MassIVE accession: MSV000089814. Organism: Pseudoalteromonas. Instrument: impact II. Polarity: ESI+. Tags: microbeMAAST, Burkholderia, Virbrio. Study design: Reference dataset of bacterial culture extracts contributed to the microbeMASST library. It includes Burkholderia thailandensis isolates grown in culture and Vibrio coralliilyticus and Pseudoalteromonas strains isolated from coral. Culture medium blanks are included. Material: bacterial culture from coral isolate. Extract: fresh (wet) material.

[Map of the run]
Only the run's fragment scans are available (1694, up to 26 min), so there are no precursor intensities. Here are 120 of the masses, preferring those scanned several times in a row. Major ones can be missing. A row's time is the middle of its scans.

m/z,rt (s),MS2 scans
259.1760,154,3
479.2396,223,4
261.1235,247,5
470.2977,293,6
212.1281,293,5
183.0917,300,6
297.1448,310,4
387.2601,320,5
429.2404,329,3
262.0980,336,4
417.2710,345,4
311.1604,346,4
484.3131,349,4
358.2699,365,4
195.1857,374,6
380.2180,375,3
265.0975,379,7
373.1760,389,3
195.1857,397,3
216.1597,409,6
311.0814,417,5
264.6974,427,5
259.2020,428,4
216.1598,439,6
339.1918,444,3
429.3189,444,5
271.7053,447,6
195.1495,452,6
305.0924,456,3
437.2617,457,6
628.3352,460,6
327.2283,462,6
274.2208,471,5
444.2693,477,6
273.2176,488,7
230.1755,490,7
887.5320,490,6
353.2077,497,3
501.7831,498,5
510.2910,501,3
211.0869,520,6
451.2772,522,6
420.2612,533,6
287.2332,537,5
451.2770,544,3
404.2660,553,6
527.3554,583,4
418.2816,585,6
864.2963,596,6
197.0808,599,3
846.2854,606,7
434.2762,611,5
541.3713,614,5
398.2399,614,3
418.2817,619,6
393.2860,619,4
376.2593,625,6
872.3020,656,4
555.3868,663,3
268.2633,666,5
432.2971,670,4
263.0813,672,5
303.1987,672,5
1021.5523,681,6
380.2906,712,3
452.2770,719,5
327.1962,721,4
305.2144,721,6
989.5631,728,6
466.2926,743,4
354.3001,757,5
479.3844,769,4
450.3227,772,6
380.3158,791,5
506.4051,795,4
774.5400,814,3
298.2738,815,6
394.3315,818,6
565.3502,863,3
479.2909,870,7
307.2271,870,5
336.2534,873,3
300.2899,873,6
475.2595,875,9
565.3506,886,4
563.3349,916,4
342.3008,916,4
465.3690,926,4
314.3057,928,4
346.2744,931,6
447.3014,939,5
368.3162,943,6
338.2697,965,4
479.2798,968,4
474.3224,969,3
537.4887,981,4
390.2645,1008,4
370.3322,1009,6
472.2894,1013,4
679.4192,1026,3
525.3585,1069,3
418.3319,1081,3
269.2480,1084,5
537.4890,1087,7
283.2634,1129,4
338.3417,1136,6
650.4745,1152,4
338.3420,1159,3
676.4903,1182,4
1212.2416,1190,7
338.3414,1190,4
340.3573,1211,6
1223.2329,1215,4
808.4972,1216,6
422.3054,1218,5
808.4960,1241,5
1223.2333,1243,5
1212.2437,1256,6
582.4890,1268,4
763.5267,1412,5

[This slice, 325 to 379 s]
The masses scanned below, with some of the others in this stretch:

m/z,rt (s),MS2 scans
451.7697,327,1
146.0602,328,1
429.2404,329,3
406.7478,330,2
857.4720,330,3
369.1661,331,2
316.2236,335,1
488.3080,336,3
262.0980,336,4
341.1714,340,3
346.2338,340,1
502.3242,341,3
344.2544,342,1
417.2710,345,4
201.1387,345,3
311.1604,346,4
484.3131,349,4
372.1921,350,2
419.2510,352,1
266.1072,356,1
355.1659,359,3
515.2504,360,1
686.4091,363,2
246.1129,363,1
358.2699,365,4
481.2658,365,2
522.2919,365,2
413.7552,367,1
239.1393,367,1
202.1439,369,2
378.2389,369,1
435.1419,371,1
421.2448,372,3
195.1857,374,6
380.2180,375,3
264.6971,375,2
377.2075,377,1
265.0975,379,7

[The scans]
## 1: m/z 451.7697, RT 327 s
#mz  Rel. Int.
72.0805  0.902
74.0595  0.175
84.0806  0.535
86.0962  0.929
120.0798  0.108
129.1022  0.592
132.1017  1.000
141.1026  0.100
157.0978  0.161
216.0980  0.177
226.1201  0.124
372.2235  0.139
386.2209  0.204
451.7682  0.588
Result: Small ions: 141.1026 C7H13N2O+, 129.1022 C6H13N2O+, 86.0962 C5H12N+, 84.0806 C5H10N+, 74.0595 C3H8NO+, 72.0805 C4H10N+. Commonly read as 86.0962 (leucine or isoleucine immonium), 84.0806 (lysine or pipecolate immonium), though other structures fit. No formula scored well. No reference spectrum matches.

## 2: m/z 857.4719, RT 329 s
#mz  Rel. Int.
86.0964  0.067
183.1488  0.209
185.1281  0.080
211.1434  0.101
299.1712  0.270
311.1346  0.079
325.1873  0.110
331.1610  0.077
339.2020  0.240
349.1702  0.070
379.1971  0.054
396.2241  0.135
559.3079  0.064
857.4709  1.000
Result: Small ions: 86.0964 C5H12N+. Commonly read as 86.0964 (leucine or isoleucine immonium), though other structures fit. No formula scored well. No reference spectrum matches.

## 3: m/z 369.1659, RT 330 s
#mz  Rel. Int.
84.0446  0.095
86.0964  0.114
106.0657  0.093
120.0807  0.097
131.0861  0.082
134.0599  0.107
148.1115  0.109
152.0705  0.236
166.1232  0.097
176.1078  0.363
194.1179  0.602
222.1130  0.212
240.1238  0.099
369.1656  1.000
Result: Best ion formula, uncertain: C17H25N2O7+.
Assigned peaks:
  84.0446 C4H6NO+
  86.0964 C5H12N+
  106.0657 C7H8N+
  120.0807 C8H10N+
  131.0861 C10H11+
  134.0599 C8H8NO+
  148.1115 C10H14N+
  152.0705 C8H10NO2+
  166.1232 C10H16NO+
  176.1078 C11H14NO+
  194.1179 C11H16NO2+
  222.1130 C12H16NO3+
  240.1238 C12H18NO4+
  369.1656 precursor

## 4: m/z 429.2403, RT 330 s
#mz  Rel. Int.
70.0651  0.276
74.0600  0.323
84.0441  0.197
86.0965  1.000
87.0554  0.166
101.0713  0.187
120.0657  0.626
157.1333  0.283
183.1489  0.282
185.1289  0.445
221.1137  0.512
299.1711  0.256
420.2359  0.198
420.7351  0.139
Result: Small ions: 157.1333 C8H17N2O+, 120.0657 C4H10NO3+, 101.0713 C4H9N2O+, 87.0554 C3H7N2O+, 86.0965 C5H12N+, 84.0441 C4H6NO+, 74.0600 C3H8NO+, 70.0651 C4H8N+. Commonly read as 86.0965 (leucine or isoleucine immonium), 84.0441 (glutamate or glutamine fragment), 70.0651 (proline immonium), though other structures fit. Formula candidates: C24H33N2O5+, score 0.24. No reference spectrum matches.

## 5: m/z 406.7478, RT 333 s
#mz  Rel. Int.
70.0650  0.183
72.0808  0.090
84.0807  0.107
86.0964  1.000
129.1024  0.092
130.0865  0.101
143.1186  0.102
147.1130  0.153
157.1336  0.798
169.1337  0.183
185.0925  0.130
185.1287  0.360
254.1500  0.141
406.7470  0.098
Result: Small ions: 169.1337 C9H17N2O+, 157.1336 C8H17N2O+, 147.1130 C6H15N2O2+, 143.1186 C7H15N2O+, 130.0865 C6H12NO2+, 129.1024 C6H13N2O+, 86.0964 C5H12N+, 84.0807 C5H10N+, 72.0808 C4H10N+, 70.0650 C4H8N+. Commonly read as 86.0964 (leucine or isoleucine immonium), 70.0650 (proline immonium), though other structures fit. No formula scored well. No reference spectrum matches.

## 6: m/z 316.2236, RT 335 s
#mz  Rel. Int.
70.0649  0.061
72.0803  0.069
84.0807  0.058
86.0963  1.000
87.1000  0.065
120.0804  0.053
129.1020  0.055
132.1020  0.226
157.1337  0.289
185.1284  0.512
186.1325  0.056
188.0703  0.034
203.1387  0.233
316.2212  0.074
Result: C15H30N3O4+; most likely C15H29N3O4 as [M+H]+. No structure assigned.
Possible structures for C15H29N3O4 [M+H]+ (probability):
  13% Leu-Ala-Leu, CC(C)CC(N)C(=O)NC(C)C(=O)NC(CC(C)C)C(=O)O
  87% other
Assigned peaks:
  70.0649 C4H8N+
  72.0803 C4H10N+
  84.0807 C5H10N+
  86.0963 C5H12N+
  120.0804 C8H10N+
  129.1020 C6H13N2O+
  132.1020 C6H14NO2+
  157.1337 C8H17N2O+
  185.1284 C9H17N2O2+
  203.1387 C9H19N2O3+
  316.2212 precursor

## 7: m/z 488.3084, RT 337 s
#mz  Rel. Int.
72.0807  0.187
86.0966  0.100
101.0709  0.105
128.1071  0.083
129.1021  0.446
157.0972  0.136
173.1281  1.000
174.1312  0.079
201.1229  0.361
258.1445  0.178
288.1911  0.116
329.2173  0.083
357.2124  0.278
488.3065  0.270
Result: C22H42N5O7+; most likely C22H41N5O7 as [M+H]+. No structure assigned.
Assigned peaks:
  72.0807 C4H10N+
  86.0966 C5H12N+
  101.0709 C4H9N2O+
  128.1071 C7H14NO+
  129.1021 C6H13N2O+
  157.0972 C7H13N2O2+
  173.1281 C8H17N2O2+
  201.1229 C9H17N2O3+
  258.1445 C11H20N3O4+
  288.1911 C13H26N3O4+
  329.2173 C15H29N4O4+
  357.2124 C16H29N4O5+
  488.3065 precursor

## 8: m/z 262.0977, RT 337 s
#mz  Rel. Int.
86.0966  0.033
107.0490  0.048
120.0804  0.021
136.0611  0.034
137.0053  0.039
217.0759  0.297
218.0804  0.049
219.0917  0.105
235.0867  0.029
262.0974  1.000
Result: [M+H]+ of C16H11N3O; best candidate, uncertain: 10H-indolo[3,2-b]quinoline-11-carboxamide, NC(=O)c1c2ccccc2nc2c1[nH]c1ccccc12.
Possible structures for C16H11N3O [M+H]+ (probability):
  62% 10H-indolo[3,2-b]quinoline-11-carboxamide, NC(=O)c1c2ccccc2nc2c1[nH]c1ccccc12
  38% other
Assigned peaks:
  107.0490 C7H7O+
  217.0759 C15H9N2+ (loss of CH3NO)
  219.0917 C15H11N2+ (loss of HNCO)
  235.0867 C15H11N2O+ (loss of HCN)
  262.0974 precursor

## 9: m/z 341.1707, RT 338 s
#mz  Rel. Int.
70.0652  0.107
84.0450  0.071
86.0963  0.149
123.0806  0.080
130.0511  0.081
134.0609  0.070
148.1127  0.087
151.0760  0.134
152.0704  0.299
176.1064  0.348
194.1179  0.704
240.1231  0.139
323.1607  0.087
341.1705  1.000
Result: C16H25N2O6+; most likely C16H24N2O6 as [M+H]+. No structure assigned. Class: Carboxylic acids and derivatives.
Assigned peaks:
  70.0652 C4H8N+
  84.0450 C4H6NO+
  86.0963 C5H12N+
  123.0806 C8H11O+
  134.0609 C8H8NO+
  148.1127 C10H14N+
  151.0760 C9H11O2+
  152.0704 C8H10NO2+
  176.1064 C11H14NO+
  194.1179 C11H16NO2+
  240.1231 C12H18NO4+
  323.1607 C16H23N2O5+ (loss of H2O)
  341.1705 precursor

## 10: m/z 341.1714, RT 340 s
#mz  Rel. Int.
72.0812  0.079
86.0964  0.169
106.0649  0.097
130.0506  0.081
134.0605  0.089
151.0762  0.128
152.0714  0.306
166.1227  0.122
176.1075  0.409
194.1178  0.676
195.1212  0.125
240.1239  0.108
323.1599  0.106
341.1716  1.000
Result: C16H25N2O6+; most likely C16H24N2O6 as [M+H]+. No structure assigned. Class: Carboxylic acids and derivatives.
Assigned peaks:
  72.0812 C4H10N+
  86.0964 C5H12N+
  106.0649 C7H8N+
  130.0506 C5H8NO3+
  134.0605 C8H8NO+
  151.0762 C9H11O2+
  152.0714 C8H10NO2+
  166.1227 C10H16NO+
  176.1075 C11H14NO+
  194.1178 C11H16NO2+
  240.1239 C12H18NO4+
  323.1599 C16H23N2O5+ (loss of H2O)
  341.1716 precursor

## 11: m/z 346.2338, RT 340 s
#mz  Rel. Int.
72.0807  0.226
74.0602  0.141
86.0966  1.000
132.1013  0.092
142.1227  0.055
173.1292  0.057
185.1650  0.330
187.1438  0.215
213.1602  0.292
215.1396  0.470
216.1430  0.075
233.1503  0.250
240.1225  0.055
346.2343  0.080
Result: Tentatively Thr-Leu-Ile, CCC(C)C(NC(=O)C(CC(C)C)NC(=O)C(N)C(C)O)C(=O)O or a related isomer (C16H31N3O5, [M+H]+).
Assigned peaks:
  72.0807 C4H10N+
  74.0602 C3H8NO+
  86.0966 C5H12N+
  132.1013 C6H14NO2+
  142.1227 C8H16NO+
  173.1292 C8H17N2O2+
  185.1650 C10H21N2O+
  187.1438 C9H19N2O2+
  213.1602 C11H21N2O2+
  215.1396 C10H19N2O3+
  233.1503 C10H21N2O4+
  346.2343 precursor

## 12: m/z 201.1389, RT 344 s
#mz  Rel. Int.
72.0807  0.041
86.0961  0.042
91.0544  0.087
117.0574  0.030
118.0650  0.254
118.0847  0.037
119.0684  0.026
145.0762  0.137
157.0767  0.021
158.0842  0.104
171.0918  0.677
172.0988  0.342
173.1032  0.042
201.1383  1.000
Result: [M+H]+ of C13H16N2; best candidate, uncertain: 2-butan-2-yl-5-phenyl-1H-imidazole, CCC(C)c1ncc(-c2ccccc2)[nH]1. Class: Azoles.
Possible structures for C13H16N2 [M+H]+ (probability):
  68% 2-butan-2-yl-5-phenyl-1H-imidazole, CCC(C)c1ncc(-c2ccccc2)[nH]1
  4% 2-(2-methylpropyl)-5-phenyl-1H-imidazole, CC(C)Cc1ncc(-c2ccccc2)[nH]1
  28% other
Assigned peaks:
  72.0807 C4H10N+
  86.0961 C5H12N+
  91.0544 C7H7+
  118.0650 C8H8N+ (loss of C5H9N)
  145.0762 C9H9N2+ (loss of C4H8)
  158.0842 C10H10N2+•
  171.0918 C11H11N2+ (loss of C2H6)
  172.0988 C11H12N2+•
  201.1383 precursor

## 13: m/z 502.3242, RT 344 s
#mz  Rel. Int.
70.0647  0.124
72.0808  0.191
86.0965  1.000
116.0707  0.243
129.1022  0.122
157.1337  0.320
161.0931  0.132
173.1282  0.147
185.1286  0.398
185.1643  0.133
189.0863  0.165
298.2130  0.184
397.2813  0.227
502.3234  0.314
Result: C23H44N5O7+; most likely C23H43N5O7 as [M+H]+. No structure assigned.
Assigned peaks:
  70.0647 C4H8N+
  72.0808 C4H10N+
  86.0965 C5H12N+
  116.0707 C5H10NO2+
  129.1022 C6H13N2O+
  157.1337 C8H17N2O+
  173.1282 C8H17N2O2+
  185.1286 C9H17N2O2+
  185.1643 C10H21N2O+
  189.0863 C7H13N2O4+
  298.2130 C15H28N3O3+
  397.2813 C20H37N4O4+
  502.3234 precursor

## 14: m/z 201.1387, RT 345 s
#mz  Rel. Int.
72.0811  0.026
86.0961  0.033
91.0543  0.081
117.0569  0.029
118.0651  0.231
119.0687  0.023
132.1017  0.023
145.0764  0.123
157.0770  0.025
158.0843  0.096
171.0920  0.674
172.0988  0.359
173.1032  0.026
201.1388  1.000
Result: [M+H]+ of C13H16N2; best candidate, uncertain: 2-butan-2-yl-5-phenyl-1H-imidazole, CCC(C)c1ncc(-c2ccccc2)[nH]1.
Possible structures for C13H16N2 [M+H]+ (probability):
  68% 2-butan-2-yl-5-phenyl-1H-imidazole, CCC(C)c1ncc(-c2ccccc2)[nH]1
  4% 2-(2-methylpropyl)-5-phenyl-1H-imidazole, CC(C)Cc1ncc(-c2ccccc2)[nH]1
  28% other
Assigned peaks:
  86.0961 C5H12N+
  91.0543 C7H7+
  118.0651 C8H8N+ (loss of C5H9N)
  145.0764 C9H9N2+ (loss of C4H8)
  158.0843 C10H10N2+•
  171.0920 C11H11N2+ (loss of C2H6)
  172.0988 C11H12N2+•
  201.1388 precursor

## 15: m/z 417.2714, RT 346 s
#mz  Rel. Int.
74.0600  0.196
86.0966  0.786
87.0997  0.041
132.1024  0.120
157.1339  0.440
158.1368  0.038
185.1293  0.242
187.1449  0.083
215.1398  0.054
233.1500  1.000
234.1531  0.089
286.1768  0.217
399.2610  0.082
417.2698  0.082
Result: C19H37N4O6+; most likely C19H36N4O6 as [M+H]+. No structure assigned. Class: Polypeptides.
Assigned peaks:
  74.0600 C3H8NO+
  86.0966 C5H12N+
  132.1024 C6H14NO2+
  157.1339 C8H17N2O+
  185.1293 C9H17N2O2+
  187.1449 C9H19N2O2+
  215.1398 C10H19N2O3+
  233.1500 C10H21N2O4+
  286.1768 C13H24N3O4+
  399.2610 C19H35N4O5+ (loss of H2O)
  417.2698 precursor

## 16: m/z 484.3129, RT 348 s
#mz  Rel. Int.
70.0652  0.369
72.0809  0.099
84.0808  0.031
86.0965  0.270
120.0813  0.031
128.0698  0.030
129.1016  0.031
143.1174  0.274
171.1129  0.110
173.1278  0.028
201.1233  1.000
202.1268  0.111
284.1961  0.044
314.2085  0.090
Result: C23H42N5O6+; most likely C23H41N5O6 as [M+H]+. No structure assigned.
Assigned peaks:
  70.0652 C4H8N+
  72.0809 C4H10N+
  86.0965 C5H12N+
  143.1174 C7H15N2O+
  171.1129 C8H15N2O2+
  201.1233 C9H17N2O3+
  284.1961 C14H26N3O3+

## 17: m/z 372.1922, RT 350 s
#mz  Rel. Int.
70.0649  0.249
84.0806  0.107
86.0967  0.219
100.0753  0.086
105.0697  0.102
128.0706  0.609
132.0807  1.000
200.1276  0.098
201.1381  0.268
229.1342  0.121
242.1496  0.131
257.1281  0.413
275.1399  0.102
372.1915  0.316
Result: C20H26N3O4+; most likely C20H25N3O4 as [M+H]+. No structure assigned. Class: Carboxylic acids and derivatives.
Assigned peaks:
  70.0649 C4H8N+
  84.0806 C5H10N+
  86.0967 C5H12N+
  100.0753 C5H10NO+
  105.0697 C8H9+
  128.0706 C6H10NO2+
  132.0807 C9H10N+
  200.1276 C10H18NO3+
  201.1381 C13H17N2+
  229.1342 C14H17N2O+
  242.1496 C11H20N3O3+
  257.1281 C15H17N2O2+
  275.1399 C15H19N2O3+ (loss of C5H7NO)
  372.1915 precursor

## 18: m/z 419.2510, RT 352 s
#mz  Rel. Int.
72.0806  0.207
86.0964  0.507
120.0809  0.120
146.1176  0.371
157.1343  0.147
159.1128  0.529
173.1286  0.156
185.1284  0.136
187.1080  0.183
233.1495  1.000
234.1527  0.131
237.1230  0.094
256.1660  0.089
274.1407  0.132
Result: C18H35N4O7+; most likely C18H34N4O7 as [M+H]+. No structure assigned.
Assigned peaks:
  72.0806 C4H10N+
  86.0964 C5H12N+
  120.0809 C8H10N+
  146.1176 C7H16NO2+
  157.1343 C8H17N2O+
  159.1128 C7H15N2O2+
  173.1286 C8H17N2O2+
  185.1284 C9H17N2O2+
  187.1080 C8H15N2O3+
  233.1495 C10H21N2O4+
  256.1660 C12H22N3O3+

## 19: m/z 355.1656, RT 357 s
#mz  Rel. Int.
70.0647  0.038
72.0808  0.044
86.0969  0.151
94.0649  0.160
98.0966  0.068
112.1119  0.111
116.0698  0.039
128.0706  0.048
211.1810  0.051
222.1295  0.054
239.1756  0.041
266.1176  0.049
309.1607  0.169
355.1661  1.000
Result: The ion is C20H23N2O4+.
Assigned peaks:
  70.0647 C4H8N+
  72.0808 C4H10N+
  86.0969 C5H12N+
  94.0649 C6H8N+
  98.0966 C6H12N+
  112.1119 C7H14N+
  116.0698 C5H10NO2+
  128.0706 C6H10NO2+
  266.1176 C17H16NO2+ (loss of C3H7NO2)
  309.1607 C19H21N2O2+ (loss of CH2O2)
  355.1661 precursor

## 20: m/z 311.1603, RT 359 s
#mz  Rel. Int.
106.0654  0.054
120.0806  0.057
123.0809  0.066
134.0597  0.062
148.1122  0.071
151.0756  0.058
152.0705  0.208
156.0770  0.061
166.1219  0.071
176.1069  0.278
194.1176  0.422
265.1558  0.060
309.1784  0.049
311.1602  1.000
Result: C15H23N2O5+; most likely C15H22N2O5 as [M+H]+. No structure assigned. Class: Carboxylic acids and derivatives.
Assigned peaks:
  106.0654 C7H8N+
  120.0806 C8H10N+
  123.0809 C8H11O+
  134.0597 C8H8NO+
  148.1122 C10H14N+
  151.0756 C9H11O2+
  152.0705 C8H10NO2+
  166.1219 C10H16NO+
  176.1069 C11H14NO+
  194.1176 C11H16NO2+
  265.1558 C14H21N2O3+ (loss of CH2O2)
  311.1602 precursor

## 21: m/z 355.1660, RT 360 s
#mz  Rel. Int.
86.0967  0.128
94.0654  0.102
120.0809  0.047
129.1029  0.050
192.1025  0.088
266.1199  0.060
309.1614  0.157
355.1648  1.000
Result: The ion is C20H23N2O4+.
Assigned peaks:
  86.0967 C5H12N+
  94.0654 C6H8N+
  120.0809 C8H10N+
  129.1029 C6H13N2O+
  192.1025 C11H14NO2+
  355.1648 precursor

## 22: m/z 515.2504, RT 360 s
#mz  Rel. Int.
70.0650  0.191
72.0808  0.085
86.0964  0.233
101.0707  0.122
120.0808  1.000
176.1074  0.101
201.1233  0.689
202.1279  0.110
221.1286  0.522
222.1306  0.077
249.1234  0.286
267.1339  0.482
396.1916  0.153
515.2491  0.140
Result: C26H35N4O7+; most likely C26H34N4O7 as [M+H]+. No structure assigned. Class: Polypeptides.
Possible structures for C26H34N4O7 [M+H]+ (probability):
  7% CC(O)C(N)C(=O)NC(Cc1ccccc1)C(=O)NC(Cc1ccccc1)C(=O)NC(C(=O)O)C(C)O (in silico)
  6% CC(O)C(NC(=O)C(Cc1ccccc1)NC(=O)C(NC(=O)C(N)Cc1ccccc1)C(C)O)C(=O)O (in silico)
  4% CC(O)C(N)C(=O)NC(Cc1ccccc1)C(=O)NC(C(=O)NC(Cc1ccccc1)C(=O)O)C(C)O (in silico)
  83% other
Assigned peaks:
  70.0650 C4H8N+
  72.0808 C4H10N+
  86.0964 C5H12N+
  101.0707 C4H9N2O+
  120.0808 C8H10N+
  176.1074 C11H14NO+
  201.1233 C9H17N2O3+
  221.1286 C12H17N2O2+
  249.1234 C13H17N2O3+
  267.1339 C13H19N2O4+
  396.1916 C22H26N3O4+
  515.2491 precursor

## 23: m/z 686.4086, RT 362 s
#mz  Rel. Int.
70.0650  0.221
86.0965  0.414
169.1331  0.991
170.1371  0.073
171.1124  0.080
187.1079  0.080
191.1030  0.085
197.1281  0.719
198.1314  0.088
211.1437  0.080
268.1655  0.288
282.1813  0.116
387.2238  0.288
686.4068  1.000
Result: Small ions: 86.0965 C5H12N+, 70.0650 C4H8N+. Commonly read as 86.0965 (leucine or isoleucine immonium), 70.0650 (proline immonium), though other structures fit. No formula scored well. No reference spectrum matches.

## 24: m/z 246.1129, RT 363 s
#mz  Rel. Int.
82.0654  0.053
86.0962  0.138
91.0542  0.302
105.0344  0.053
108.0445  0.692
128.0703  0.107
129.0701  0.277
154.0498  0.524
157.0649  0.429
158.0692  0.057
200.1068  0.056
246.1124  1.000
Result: The ion is C14H16NO3+.
Assigned peaks:
  82.0654 C5H8N+
  91.0542 C7H7+
  105.0344 C7H5O+
  108.0445 C6H6NO+
  128.0703 C6H10NO2+
  129.0701 C10H9+
  154.0498 C7H8NO3+ (loss of C7H8)
  157.0649 C11H9O+ (loss of C3H7NO2)
  200.1068 C13H14NO+ (loss of CH2O2)
  246.1124 precursor

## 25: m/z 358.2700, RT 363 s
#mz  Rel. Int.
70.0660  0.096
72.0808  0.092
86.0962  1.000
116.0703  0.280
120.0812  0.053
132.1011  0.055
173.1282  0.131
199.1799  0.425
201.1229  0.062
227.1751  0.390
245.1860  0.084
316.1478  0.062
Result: C18H36N3O4+; most likely C18H35N3O4 as [M+H]+. No structure assigned.
Possible structures for C18H35N3O4 [M+H]+ (probability):
  15% Leu-leu-leu, CC(C)CC(N)C(=O)NC(CC(C)C)C(=O)NC(CC(C)C)C(=O)O
  4% Ile-Ile-Ile, CCC(C)C(N)C(=O)NC(C(=O)NC(C(=O)O)C(C)CC)C(C)CC
  81% other
Assigned peaks:
  70.0660 C4H8N+
  72.0808 C4H10N+
  86.0962 C5H12N+
  116.0703 C5H10NO2+
  120.0812 C8H10N+
  132.1011 C6H14NO2+
  173.1282 C8H17N2O2+
  199.1799 C11H23N2O+
  201.1229 C9H17N2O3+
  227.1751 C12H23N2O2+
  245.1860 C12H25N2O3+

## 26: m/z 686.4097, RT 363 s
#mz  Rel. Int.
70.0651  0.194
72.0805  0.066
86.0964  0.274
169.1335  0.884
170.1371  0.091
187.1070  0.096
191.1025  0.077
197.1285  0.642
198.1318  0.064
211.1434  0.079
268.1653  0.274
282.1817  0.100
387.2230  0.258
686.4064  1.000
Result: Small ions: 169.1335 C9H17N2O+, 86.0964 C5H12N+, 72.0805 C4H10N+, 70.0651 C4H8N+. Commonly read as 86.0964 (leucine or isoleucine immonium), 70.0651 (proline immonium), though other structures fit. No formula scored well. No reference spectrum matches.

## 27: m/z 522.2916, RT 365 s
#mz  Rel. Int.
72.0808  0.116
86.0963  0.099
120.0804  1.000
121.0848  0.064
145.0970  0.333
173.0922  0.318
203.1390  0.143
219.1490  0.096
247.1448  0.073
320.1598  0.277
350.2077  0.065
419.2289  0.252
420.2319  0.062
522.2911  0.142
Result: Best ion formula, uncertain: C25H40N5O7+. This ion alone may not settle the call.
Assigned peaks:
  72.0808 C4H10N+
  86.0963 C5H12N+
  120.0804 C8H10N+
  145.0970 C6H13N2O2+
  173.0922 C7H13N2O3+
  203.1390 C9H19N2O3+
  219.1490 C13H19N2O+
  247.1448 C14H19N2O2+
  320.1598 C16H22N3O4+
  350.2077 C18H28N3O4+
  419.2289 C21H31N4O5+
  522.2911 precursor

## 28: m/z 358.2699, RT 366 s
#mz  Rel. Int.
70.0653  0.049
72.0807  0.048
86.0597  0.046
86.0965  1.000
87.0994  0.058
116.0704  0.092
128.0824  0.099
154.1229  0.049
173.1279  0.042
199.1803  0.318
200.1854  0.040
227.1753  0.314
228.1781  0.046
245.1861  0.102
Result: C18H36N3O4+; most likely C18H35N3O4 as [M+H]+. No structure assigned.
Possible structures for C18H35N3O4 [M+H]+ (probability):
  15% Leu-leu-leu, CC(C)CC(N)C(=O)NC(CC(C)C)C(=O)NC(CC(C)C)C(=O)O
  4% Ile-Ile-Ile, CCC(C)C(N)C(=O)NC(C(=O)NC(C(=O)O)C(C)CC)C(C)CC
  81% other
Assigned peaks:
  70.0653 C4H8N+
  72.0807 C4H10N+
  86.0597 C4H8NO+
  86.0965 C5H12N+
  116.0704 C5H10NO2+
  128.0824 C5H10N3O+
  154.1229 C9H16NO+
  173.1279 C8H17N2O2+
  199.1803 C11H23N2O+
  227.1753 C12H23N2O2+
  245.1861 C12H25N2O3+

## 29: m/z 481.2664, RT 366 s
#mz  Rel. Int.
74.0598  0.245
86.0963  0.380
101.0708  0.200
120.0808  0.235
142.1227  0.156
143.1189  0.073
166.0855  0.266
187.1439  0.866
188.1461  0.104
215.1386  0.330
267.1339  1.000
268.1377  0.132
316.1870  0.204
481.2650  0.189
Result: C23H37N4O7+; most likely C23H36N4O7 as [M+H]+. No structure assigned. Class: Polypeptides.
Possible structures for C23H36N4O7 [M+H]+ (probability):
  7% CCC(C)C(NC(=O)C(N)C(C)O)C(=O)NC(C(=O)NC(Cc1ccccc1)C(=O)O)C(C)O (in silico)
  4% CC(C)CC(NC(=O)C(N)C(C)O)C(=O)NC(C(=O)NC(Cc1ccccc1)C(=O)O)C(C)O (in silico)
  89% other
Assigned peaks:
  74.0598 C3H8NO+
  86.0963 C5H12N+
  101.0708 C4H9N2O+
  120.0808 C8H10N+
  142.1227 C8H16NO+
  166.0855 C9H12NO2+
  187.1439 C9H19N2O2+
  215.1386 C10H19N2O3+
  267.1339 C13H19N2O4+
  316.1870 C14H26N3O5+
  481.2650 precursor

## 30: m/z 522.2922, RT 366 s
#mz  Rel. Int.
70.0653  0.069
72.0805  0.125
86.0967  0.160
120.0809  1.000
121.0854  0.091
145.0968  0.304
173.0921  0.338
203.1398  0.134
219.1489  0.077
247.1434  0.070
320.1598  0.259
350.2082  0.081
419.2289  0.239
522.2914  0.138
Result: The ion is C25H40N5O7+. This ion alone may not settle the call.
Assigned peaks:
  70.0653 C4H8N+
  72.0805 C4H10N+
  86.0967 C5H12N+
  120.0809 C8H10N+
  145.0968 C6H13N2O2+
  173.0921 C7H13N2O3+
  203.1398 C9H19N2O3+
  219.1489 C13H19N2O+
  247.1434 C14H19N2O2+
  320.1598 C16H22N3O4+
  350.2082 C18H28N3O4+
  419.2289 C21H31N4O5+
  522.2914 precursor

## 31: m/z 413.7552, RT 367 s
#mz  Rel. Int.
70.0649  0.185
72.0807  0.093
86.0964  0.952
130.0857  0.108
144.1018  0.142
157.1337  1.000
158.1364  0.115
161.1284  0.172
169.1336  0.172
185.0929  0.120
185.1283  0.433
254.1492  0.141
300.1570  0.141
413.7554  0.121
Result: Small ions: 169.1336 C9H17N2O+, 161.1284 C7H17N2O2+, 157.1337 C8H17N2O+, 144.1018 C7H14NO2+, 86.0964 C5H12N+, 72.0807 C4H10N+, 70.0649 C4H8N+. Commonly read as 86.0964 (leucine or isoleucine immonium), 70.0649 (proline immonium), though other structures fit. No formula scored well. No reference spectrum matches.

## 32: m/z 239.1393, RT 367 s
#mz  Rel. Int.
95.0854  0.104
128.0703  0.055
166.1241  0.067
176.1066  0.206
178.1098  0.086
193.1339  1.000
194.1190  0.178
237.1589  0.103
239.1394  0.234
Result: C12H19N2O3+; most likely C12H18N2O3 as [M+H]+. No structure assigned.
Assigned peaks:
  95.0854 C7H11+
  128.0703 C6H10NO2+
  176.1066 C11H14NO+ (loss of CH5NO2)
  193.1339 C11H17N2O+ (loss of CH2O2)
  239.1394 precursor

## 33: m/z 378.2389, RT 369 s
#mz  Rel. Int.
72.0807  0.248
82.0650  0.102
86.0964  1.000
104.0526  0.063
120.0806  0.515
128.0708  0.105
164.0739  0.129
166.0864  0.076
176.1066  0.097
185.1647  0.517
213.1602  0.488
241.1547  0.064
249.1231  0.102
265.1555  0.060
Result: C20H32N3O4+; most likely C20H31N3O4 as [M+H]+. No structure assigned.
Possible structures for C20H31N3O4 [M+H]+ (probability):
  44% Ile-Val-Phe, CCC(C)C(N)C(=O)NC(C(=O)NC(Cc1ccccc1)C(=O)O)C(C)C
  4% Leu-Val-Phe, CC(C)CC(N)C(=O)NC(C(=O)NC(Cc1ccccc1)C(=O)O)C(C)C
  3% Val-Ile-Phe, CCC(C)C(NC(=O)C(N)C(C)C)C(=O)NC(Cc1ccccc1)C(=O)O
  49% other
Assigned peaks:
  72.0807 C4H10N+
  82.0650 C5H8N+
  86.0964 C5H12N+
  120.0806 C8H10N+
  128.0708 C6H10NO2+
  166.0864 C9H12NO2+
  176.1066 C11H14NO+
  185.1647 C10H21N2O+
  213.1602 C11H21N2O2+
  241.1547 C12H21N2O3+
  249.1231 C13H17N2O3+
  265.1555 C14H21N2O3+

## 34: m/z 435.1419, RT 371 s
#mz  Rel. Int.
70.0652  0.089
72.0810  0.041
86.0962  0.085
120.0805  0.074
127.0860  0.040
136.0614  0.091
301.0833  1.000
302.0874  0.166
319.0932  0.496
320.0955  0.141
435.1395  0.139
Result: Small ions: 120.0805 C8H10N+, 86.0962 C5H12N+, 70.0652 C4H8N+. No formula scored well. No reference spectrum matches.

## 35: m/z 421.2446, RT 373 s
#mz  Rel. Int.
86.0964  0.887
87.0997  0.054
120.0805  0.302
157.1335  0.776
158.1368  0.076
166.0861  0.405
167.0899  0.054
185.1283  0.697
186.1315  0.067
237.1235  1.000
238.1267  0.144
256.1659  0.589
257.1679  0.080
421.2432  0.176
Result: C21H33N4O5+; most likely C21H32N4O5 as [M+H]+. No structure assigned. Class: Polypeptides.
Possible structures for C21H32N4O5 [M+H]+ (probability):
  16% CC(C)CC(N)C(=O)NC(C)C(=O)NC(C)C(=O)NC(Cc1ccccc1)C(=O)O (in silico)
  3% CCC(C)C(N)C(=O)NC(C)C(=O)NC(C)C(=O)NC(Cc1ccccc1)C(=O)O (in silico)
  81% other
Assigned peaks:
  86.0964 C5H12N+
  120.0805 C8H10N+
  157.1335 C8H17N2O+
  166.0861 C9H12NO2+
  185.1283 C9H17N2O2+
  237.1235 C12H17N2O3+
  256.1659 C12H22N3O3+
  421.2432 precursor

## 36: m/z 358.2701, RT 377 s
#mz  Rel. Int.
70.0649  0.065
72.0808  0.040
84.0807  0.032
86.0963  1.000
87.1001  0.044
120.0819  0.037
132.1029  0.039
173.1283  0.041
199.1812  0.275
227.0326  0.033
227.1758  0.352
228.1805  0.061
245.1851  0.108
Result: C18H36N3O4+; most likely C18H35N3O4 as [M+H]+. No structure assigned.
Possible structures for C18H35N3O4 [M+H]+ (probability):
  15% Leu-leu-leu, CC(C)CC(N)C(=O)NC(CC(C)C)C(=O)NC(CC(C)C)C(=O)O
  4% Ile-Ile-Ile, CCC(C)C(N)C(=O)NC(C(=O)NC(C(=O)O)C(C)CC)C(C)CC
  81% other
Assigned peaks:
  70.0649 C4H8N+
  72.0808 C4H10N+
  86.0963 C5H12N+
  173.1283 C8H17N2O2+
  199.1812 C11H23N2O+
  227.1758 C12H23N2O2+
  245.1851 C12H25N2O3+

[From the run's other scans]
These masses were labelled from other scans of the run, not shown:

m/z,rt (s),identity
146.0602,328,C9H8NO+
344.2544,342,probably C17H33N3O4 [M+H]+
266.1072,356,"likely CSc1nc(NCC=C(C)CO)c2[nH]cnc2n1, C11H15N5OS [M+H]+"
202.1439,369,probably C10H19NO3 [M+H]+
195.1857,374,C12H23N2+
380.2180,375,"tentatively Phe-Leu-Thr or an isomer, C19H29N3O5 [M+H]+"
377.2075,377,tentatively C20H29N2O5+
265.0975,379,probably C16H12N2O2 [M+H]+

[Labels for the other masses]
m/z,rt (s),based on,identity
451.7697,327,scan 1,not assigned
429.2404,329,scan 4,not assigned
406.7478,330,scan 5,not assigned
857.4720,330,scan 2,not assigned
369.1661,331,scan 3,tentatively C17H25N2O7+
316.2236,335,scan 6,probably C15H29N3O4 [M+H]+
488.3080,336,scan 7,probably C22H41N5O7 [M+H]+
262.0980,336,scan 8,"tentatively 10H-indolo[3,2-b]quinoline-11-carboxamide, C16H11N3O [M+H]+"
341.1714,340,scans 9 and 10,probably C16H24N2O6 [M+H]+
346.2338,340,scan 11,"tentatively Thr-Leu-Ile or an isomer, C16H31N3O5 [M+H]+"
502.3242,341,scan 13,probably C23H43N5O7 [M+H]+
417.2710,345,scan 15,probably C19H36N4O6 [M+H]+
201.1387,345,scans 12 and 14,"tentatively 2-butan-2-yl-5-phenyl-1H-imidazole, C13H16N2 [M+H]+"
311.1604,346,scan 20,probably C15H22N2O5 [M+H]+
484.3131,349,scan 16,probably C23H41N5O6 [M+H]+
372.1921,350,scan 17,probably C20H25N3O4 [M+H]+
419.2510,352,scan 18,probably C18H34N4O7 [M+H]+
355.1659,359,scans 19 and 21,C20H23N2O4+
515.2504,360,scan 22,probably C26H34N4O7 [M+H]+
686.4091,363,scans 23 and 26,not assigned
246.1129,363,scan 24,C14H16NO3+
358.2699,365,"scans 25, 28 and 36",probably C18H35N3O4 [M+H]+
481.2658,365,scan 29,probably C23H36N4O7 [M+H]+
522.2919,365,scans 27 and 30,tentatively C25H40N5O7+
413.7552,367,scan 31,not assigned
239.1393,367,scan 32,probably C12H18N2O3 [M+H]+
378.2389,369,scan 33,probably C20H31N3O4 [M+H]+
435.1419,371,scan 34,not assigned
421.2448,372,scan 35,probably C21H32N4O5 [M+H]+
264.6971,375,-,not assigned